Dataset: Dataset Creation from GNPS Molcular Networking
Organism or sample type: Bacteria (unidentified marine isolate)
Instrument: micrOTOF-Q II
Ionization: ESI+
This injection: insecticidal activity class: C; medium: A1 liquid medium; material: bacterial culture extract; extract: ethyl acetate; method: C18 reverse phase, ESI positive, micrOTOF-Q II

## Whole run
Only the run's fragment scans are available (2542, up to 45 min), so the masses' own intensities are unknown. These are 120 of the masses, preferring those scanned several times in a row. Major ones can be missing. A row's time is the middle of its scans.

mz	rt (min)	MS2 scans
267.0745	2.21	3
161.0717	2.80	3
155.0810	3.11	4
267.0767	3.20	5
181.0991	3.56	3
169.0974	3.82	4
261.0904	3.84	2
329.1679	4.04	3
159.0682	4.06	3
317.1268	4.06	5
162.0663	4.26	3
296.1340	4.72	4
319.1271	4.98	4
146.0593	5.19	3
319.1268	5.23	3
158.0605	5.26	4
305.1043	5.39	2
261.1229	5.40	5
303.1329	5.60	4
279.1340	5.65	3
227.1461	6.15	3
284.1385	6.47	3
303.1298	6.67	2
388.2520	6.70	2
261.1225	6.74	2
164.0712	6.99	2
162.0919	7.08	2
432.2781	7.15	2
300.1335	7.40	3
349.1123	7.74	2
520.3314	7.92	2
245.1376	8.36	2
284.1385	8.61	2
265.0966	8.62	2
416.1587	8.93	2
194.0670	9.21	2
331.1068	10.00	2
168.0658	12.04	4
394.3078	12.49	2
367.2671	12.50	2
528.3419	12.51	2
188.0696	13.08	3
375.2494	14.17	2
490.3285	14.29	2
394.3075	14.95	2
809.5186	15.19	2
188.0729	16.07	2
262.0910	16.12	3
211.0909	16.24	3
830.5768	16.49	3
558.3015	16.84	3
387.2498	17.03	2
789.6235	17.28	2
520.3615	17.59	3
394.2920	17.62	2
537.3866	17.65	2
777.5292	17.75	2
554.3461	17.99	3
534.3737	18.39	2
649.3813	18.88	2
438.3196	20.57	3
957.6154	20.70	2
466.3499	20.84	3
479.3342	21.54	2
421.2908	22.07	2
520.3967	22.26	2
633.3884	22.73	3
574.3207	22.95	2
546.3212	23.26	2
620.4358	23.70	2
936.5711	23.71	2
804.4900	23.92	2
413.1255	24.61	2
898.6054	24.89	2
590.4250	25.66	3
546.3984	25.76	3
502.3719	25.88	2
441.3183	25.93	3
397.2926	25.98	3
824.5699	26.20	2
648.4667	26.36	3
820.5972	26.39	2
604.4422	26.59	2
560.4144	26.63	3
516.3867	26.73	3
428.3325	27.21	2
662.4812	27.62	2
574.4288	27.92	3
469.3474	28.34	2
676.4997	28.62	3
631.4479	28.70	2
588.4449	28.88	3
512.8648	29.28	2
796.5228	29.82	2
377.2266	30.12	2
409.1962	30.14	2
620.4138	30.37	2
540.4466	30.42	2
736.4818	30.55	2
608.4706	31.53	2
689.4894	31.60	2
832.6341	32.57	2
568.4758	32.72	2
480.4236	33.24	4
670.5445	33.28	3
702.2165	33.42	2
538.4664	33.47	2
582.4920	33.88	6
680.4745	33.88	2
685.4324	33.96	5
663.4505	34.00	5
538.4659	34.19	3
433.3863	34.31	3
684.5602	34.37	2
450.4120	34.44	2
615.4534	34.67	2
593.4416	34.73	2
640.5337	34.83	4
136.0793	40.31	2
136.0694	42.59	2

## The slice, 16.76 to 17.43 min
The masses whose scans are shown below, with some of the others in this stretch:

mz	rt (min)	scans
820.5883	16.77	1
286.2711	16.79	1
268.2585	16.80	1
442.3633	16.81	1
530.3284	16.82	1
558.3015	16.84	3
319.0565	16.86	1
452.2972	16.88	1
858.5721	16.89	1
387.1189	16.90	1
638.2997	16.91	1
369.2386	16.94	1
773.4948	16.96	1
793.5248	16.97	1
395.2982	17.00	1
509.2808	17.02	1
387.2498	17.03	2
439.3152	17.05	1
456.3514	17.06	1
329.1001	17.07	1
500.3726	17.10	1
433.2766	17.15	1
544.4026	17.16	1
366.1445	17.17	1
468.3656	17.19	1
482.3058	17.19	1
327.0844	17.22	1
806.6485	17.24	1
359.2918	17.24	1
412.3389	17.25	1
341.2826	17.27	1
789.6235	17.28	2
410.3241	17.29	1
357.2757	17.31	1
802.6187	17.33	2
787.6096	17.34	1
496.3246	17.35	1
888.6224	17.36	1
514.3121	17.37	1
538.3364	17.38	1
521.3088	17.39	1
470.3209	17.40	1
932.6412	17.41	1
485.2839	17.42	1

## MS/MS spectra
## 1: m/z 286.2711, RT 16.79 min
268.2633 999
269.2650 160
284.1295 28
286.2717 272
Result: Tentative formulas, best first: C17H36NO2+ 0.56. If right, neutral C17H35NO2, [M+H]+.

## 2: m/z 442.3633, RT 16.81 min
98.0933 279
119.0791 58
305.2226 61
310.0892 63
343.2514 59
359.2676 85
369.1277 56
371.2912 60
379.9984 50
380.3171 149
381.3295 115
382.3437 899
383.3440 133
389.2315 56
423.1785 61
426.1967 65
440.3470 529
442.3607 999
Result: Neutral losses: C2H4O2 to 382.3437. Low-mass fragments fit 119.0791 C4H11N2O2+.

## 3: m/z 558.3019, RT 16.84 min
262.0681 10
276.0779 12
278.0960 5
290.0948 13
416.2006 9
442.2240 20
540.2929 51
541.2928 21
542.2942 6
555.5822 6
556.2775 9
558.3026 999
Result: Neutral losses: H2O to 540.2929. C29H45NNaO8+; most likely C29H45NO8 as [M+Na]+. No structure assigned.

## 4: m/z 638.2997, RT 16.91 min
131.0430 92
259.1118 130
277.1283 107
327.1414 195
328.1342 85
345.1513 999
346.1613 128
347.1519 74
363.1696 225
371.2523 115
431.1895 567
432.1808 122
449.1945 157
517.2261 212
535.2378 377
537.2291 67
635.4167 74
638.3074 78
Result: Tentative formulas, best first: C35H44NO10+ 0.11.

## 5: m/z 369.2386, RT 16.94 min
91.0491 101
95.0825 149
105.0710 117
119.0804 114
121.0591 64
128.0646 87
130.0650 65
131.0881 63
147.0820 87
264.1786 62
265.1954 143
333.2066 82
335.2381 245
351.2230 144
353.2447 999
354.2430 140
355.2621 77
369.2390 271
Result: Tentative composition C24H33O3+. This ion alone may not settle the call.

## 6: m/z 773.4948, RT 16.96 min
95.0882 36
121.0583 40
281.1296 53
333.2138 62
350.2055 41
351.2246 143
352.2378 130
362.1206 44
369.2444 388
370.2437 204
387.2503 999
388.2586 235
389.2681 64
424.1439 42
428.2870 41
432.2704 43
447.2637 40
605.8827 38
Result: Peaks explained: 389.2681 C24H37O4+, 387.2503 C24H35O4+, 281.1296 C22H17+. Ion formula C48H69O8+; adduct and structure open. Class: Steroids and steroid derivatives.

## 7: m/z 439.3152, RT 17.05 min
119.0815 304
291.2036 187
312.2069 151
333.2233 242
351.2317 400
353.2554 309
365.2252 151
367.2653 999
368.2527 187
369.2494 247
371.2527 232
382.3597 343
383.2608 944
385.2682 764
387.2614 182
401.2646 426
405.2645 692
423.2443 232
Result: Neutral losses: C5H8 to 371.2527.

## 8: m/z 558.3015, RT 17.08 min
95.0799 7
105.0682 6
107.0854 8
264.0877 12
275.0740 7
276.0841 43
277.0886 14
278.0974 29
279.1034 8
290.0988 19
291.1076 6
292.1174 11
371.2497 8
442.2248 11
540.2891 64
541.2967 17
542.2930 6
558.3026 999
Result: Neutral losses: H2O to 540.2891. Assigned product ions: 540.2891 C29H43NNaO7+, 371.2497 C22H36NaO3+, 264.0877 C13H14NO5+, 107.0854 C8H11+. C29H45NNaO8+; most likely C29H45NO8 as [M+Na]+. No structure assigned.

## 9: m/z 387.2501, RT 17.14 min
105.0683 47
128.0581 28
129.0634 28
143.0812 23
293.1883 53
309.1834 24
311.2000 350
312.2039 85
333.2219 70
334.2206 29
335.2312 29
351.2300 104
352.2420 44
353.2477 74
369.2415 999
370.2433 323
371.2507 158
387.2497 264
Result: Neutral losses: 2 H2O to 351.2300. Tentative composition C24H35O4+. The call may need more than this one scan.
Candidates, with the chance of each: 0.11 12alpha-hydroxy-3-oxochola-4,6-dien-24-oate, CC(CCC(=O)O)C1CCC2C3C=CC4=CC(=O)CCC4(C)C3CC(O)C12C as [M+H]+ | 0.03 3alpha,12alpha-Dihydroxy-6-oxo-5beta-chol-7-en-24-oic Acid, CC(CCC(=O)O)C1CCC2C3=CC(=O)C4CC(O)CCC4(C)C3CC(O)C21C as [M+H-H2O]+ | 0.86 other

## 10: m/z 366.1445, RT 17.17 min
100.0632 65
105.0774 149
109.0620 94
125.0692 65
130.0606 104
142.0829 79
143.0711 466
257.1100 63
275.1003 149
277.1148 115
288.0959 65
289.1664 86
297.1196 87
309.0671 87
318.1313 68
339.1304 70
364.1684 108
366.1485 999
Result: Neutral losses: HCN to 339.1304, C6H6 to 288.0959.

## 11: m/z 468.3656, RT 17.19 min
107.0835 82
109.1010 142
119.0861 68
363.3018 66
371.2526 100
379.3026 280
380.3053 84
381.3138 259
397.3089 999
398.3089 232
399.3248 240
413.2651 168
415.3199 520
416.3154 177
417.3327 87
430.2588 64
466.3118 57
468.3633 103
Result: Fragment formulas: 416.3154 C26H42NO3+, 415.3199 C27H43O3+, 397.3089 C27H41O2+, 119.0861 C9H11+, 109.1010 C8H13+, 107.0835 C8H11+. Ion formula C27H50NO5+; adduct and structure open. Class: Steroids and steroid derivatives.

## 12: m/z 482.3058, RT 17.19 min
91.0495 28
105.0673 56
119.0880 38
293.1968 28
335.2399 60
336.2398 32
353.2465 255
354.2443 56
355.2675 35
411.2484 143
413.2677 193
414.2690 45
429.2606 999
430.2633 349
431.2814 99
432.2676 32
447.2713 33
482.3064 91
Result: Tentative formulas, best first: C25H44N3O4S+ 0.12; C24H45NNaO7+ 0.08.

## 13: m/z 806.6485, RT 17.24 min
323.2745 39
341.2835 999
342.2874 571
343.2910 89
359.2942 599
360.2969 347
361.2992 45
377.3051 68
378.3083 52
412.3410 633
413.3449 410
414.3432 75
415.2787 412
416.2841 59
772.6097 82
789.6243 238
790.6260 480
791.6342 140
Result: Neutral losses: NH3 to 789.6243. C48H88NO8+; most likely C24H42O4 as [2M+NH4]+. No structure assigned. This ion alone may not settle the call.

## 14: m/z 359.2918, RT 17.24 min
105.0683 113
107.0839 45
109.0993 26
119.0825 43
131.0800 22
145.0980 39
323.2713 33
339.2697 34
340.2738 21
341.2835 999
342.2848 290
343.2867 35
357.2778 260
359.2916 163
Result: Comes out with scan 13, and together they fit one molecule, C24H42O4, as [2M+NH4]+ there and [M+H-2H2O]+ here. So this ion is probably C24H39O2+.

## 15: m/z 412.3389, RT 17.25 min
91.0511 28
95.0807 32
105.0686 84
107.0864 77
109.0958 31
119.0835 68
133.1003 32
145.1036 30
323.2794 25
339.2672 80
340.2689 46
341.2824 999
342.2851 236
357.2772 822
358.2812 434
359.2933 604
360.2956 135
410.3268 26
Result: Comes out with scan 13, and the two masses fit one molecule, C24H42O4, as [2M+NH4]+ there and [M+NH4]+ here. The ion is then C24H46NO4+.
Candidates for C24H42O4 [M+NH4]+, with the chance of each: 0.22 5beta-Cholane-3alpha,7alpha,12alpha,24-tetrol, CC(CCCO)C1CCC2C3C(O)CC4CC(O)CCC4(C)C3CC(O)C12C | 0.03 5beta-Cholane-3alpha,7alpha,23,24-tetrol, CC(CC(O)CO)C1CCC2C3C(O)CC4CC(O)CCC4(C)C3CCC12C | 0.75 other

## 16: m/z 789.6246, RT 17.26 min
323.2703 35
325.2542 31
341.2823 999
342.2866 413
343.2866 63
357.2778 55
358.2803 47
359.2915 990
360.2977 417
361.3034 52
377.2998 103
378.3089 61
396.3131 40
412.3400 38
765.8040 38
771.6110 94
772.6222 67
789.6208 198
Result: Appears at about the same time as scan 13, and together they fit one molecule, C24H42O4, as [2M+NH4]+ there and [2M+H]+ here. So this ion is probably C48H85O8+.

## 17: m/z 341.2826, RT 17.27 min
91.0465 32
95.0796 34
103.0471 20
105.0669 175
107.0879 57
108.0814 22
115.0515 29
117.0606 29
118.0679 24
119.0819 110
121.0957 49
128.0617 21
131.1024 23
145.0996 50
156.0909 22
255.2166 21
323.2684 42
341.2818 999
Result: Neutral losses: H2O to 323.2684. Tentative composition C24H37O+. This ion alone may not settle the call.

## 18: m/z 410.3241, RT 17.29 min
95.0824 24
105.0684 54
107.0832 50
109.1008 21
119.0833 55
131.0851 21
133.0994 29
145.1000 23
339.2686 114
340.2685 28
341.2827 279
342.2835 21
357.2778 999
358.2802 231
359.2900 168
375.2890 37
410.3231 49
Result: Fragment formulas: 357.2778 C24H37O2+, 339.2686 C24H35O+. Level 3: C24H40O4 | [M+NH4]+ | Deoxycholic acid or isomer | CC(CCC(=O)O)C1CCC2C3CCC4CC(O)CCC4(C)C3CC(O)C12C The isomer ChenoDeoxyCholic acid (CC(CCC(=O)O)C1CCC2C3C(O)CC4CC(O)CCC4(C)C3CCC12C) fits about as well. (Steroids and steroid derivatives)

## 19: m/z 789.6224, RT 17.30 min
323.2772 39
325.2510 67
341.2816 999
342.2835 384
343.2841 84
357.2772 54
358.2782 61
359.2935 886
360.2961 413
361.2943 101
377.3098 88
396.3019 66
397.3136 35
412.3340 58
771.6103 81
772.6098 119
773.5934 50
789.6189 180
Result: Appears at about the same time as scan 13, and the two masses fit one molecule, C24H42O4, as [2M+NH4]+ there and [2M+H]+ here. That would make the ion C48H85O8+.
Candidates for C24H42O4 [2M+H]+, with the chance of each: 0.19 5beta-Cholane-3alpha,7alpha,12alpha,24-tetrol, CC(CCCO)C1CCC2C3C(O)CC4CC(O)CCC4(C)C3CC(O)C12C | 0.03 CC(O)CC(C)C1CCC2C3C(O)CC4CC(O)CCC4(C)C3CC(O)C12C | 0.78 other

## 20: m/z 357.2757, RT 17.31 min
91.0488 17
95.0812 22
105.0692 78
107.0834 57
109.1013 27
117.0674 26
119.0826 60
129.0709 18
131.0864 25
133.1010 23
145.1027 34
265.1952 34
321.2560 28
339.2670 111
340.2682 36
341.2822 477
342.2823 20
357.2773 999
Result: Appears at about the same time as scan 18, and together they fit one molecule, C24H40O4, as [M+NH4]+ there and [M+H-2H2O]+ here. Without that clue: Tentative formulas, best first: C19H37N2O4+ 0.50; C24H37O2+ 0.46. If right, neutral C19H36N2O4, [M+H]+. Assuming C19H37N2O4+: fragment formulas: 119.0826 C4H11N2O2+, 107.0834 C8H11+, 105.0692 C8H9+.

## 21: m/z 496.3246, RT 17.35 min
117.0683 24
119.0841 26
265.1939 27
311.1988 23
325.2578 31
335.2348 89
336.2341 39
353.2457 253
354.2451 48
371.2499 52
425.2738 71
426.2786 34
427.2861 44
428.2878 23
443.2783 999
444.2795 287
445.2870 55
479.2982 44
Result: Peaks explained: 443.2783 C27H39O5+, 354.2451 C16H36NO7+, 353.2457 C24H33O2+, 335.2348 C24H31O+. Tentative composition C27H46NO7+.

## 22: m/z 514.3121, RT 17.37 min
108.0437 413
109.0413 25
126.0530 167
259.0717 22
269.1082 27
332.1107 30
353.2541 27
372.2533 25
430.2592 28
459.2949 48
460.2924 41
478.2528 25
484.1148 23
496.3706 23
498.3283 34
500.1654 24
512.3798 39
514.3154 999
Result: Tentative formulas, best first: C23H49NO9P+ 0.08.

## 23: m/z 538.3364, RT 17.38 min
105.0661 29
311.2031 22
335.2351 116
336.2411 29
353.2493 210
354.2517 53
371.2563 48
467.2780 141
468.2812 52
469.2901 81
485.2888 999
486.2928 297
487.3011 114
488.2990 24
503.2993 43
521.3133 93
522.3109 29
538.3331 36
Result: Fragment formulas: 521.3133 C29H45O8+, 503.2993 C29H43O7+, 485.2888 C29H41O6+, 467.2780 C29H39O5+, 371.2563 C24H35O3+, 353.2493 C17H37O7+. Tentative composition C29H48NO8+.
Candidates for C29H44O8 [M+NH4]+, with the chance of each: 0.25 Cyasterone, CC1OC(=O)C(C)C1CC(O)C(C)(O)C1CCC2(O)C3=CC(=O)C4CC(O)C(O)CC4(C)C3CCC12C | 0.75 other

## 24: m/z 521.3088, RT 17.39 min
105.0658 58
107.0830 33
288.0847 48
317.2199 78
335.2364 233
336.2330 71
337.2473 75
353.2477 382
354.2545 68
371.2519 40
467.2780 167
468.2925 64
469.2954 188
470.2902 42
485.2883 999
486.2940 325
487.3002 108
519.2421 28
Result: Neutral losses: 2 H2O to 485.2883, 3 H2O to 467.2780.

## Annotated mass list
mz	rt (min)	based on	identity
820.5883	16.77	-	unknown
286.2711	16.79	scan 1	unknown
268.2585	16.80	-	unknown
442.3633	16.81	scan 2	unknown
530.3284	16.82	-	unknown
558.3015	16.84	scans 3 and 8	probably C29H45NO8 [M+Na]+
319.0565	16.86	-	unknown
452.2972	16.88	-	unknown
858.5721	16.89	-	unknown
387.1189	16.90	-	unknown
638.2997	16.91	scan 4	unknown
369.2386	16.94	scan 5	tentatively C24H33O3+
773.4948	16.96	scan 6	C48H69O8+
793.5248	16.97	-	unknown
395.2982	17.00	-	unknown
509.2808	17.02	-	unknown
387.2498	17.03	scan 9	tentatively C24H35O4+
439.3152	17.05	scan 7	unknown
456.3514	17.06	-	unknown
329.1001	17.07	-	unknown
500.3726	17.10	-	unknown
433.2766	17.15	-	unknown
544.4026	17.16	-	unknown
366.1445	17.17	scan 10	unknown
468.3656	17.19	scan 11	C27H50NO5+
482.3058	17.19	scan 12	unknown
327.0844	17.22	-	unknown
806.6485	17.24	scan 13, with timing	probably [2M+NH4]+ of the molecule that gives 412.3389 (C24H42O4)
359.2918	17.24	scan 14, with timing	probably [M+H-2H2O]+ of the molecule that gives 412.3389 (C24H42O4)
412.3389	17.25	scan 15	probably C24H42O4 [M+NH4]+
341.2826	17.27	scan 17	tentatively C24H37O+
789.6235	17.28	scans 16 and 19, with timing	probably [2M+H]+ of the molecule that gives 412.3389 (C24H42O4)
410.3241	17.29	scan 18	tentatively Deoxycholic acid or an isomer, C24H40O4 [M+NH4]+
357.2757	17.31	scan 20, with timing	probably [M+H-2H2O]+ of the molecule that gives 410.3241 (tentatively Deoxycholic acid or an isomer)
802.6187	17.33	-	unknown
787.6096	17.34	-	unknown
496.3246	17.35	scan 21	tentatively C27H46NO7+
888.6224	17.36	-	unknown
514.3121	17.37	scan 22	unknown
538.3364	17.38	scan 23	tentatively C29H48NO8+
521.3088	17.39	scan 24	unknown
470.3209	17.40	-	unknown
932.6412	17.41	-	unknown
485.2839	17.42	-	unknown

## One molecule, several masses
- At 17.25 min, 4 masses probably come from one molecule, C24H42O4: 412.3389 [M+NH4]+, 359.2918 [M+H-2H2O]+, 789.6235 [2M+H]+ and 806.6485 [2M+NH4]+.
- At 17.29 min, 2 masses probably come from one molecule, tentatively Deoxycholic acid or an isomer (C24H40O4): 410.3241 [M+NH4]+ and 357.2757 [M+H-2H2O]+.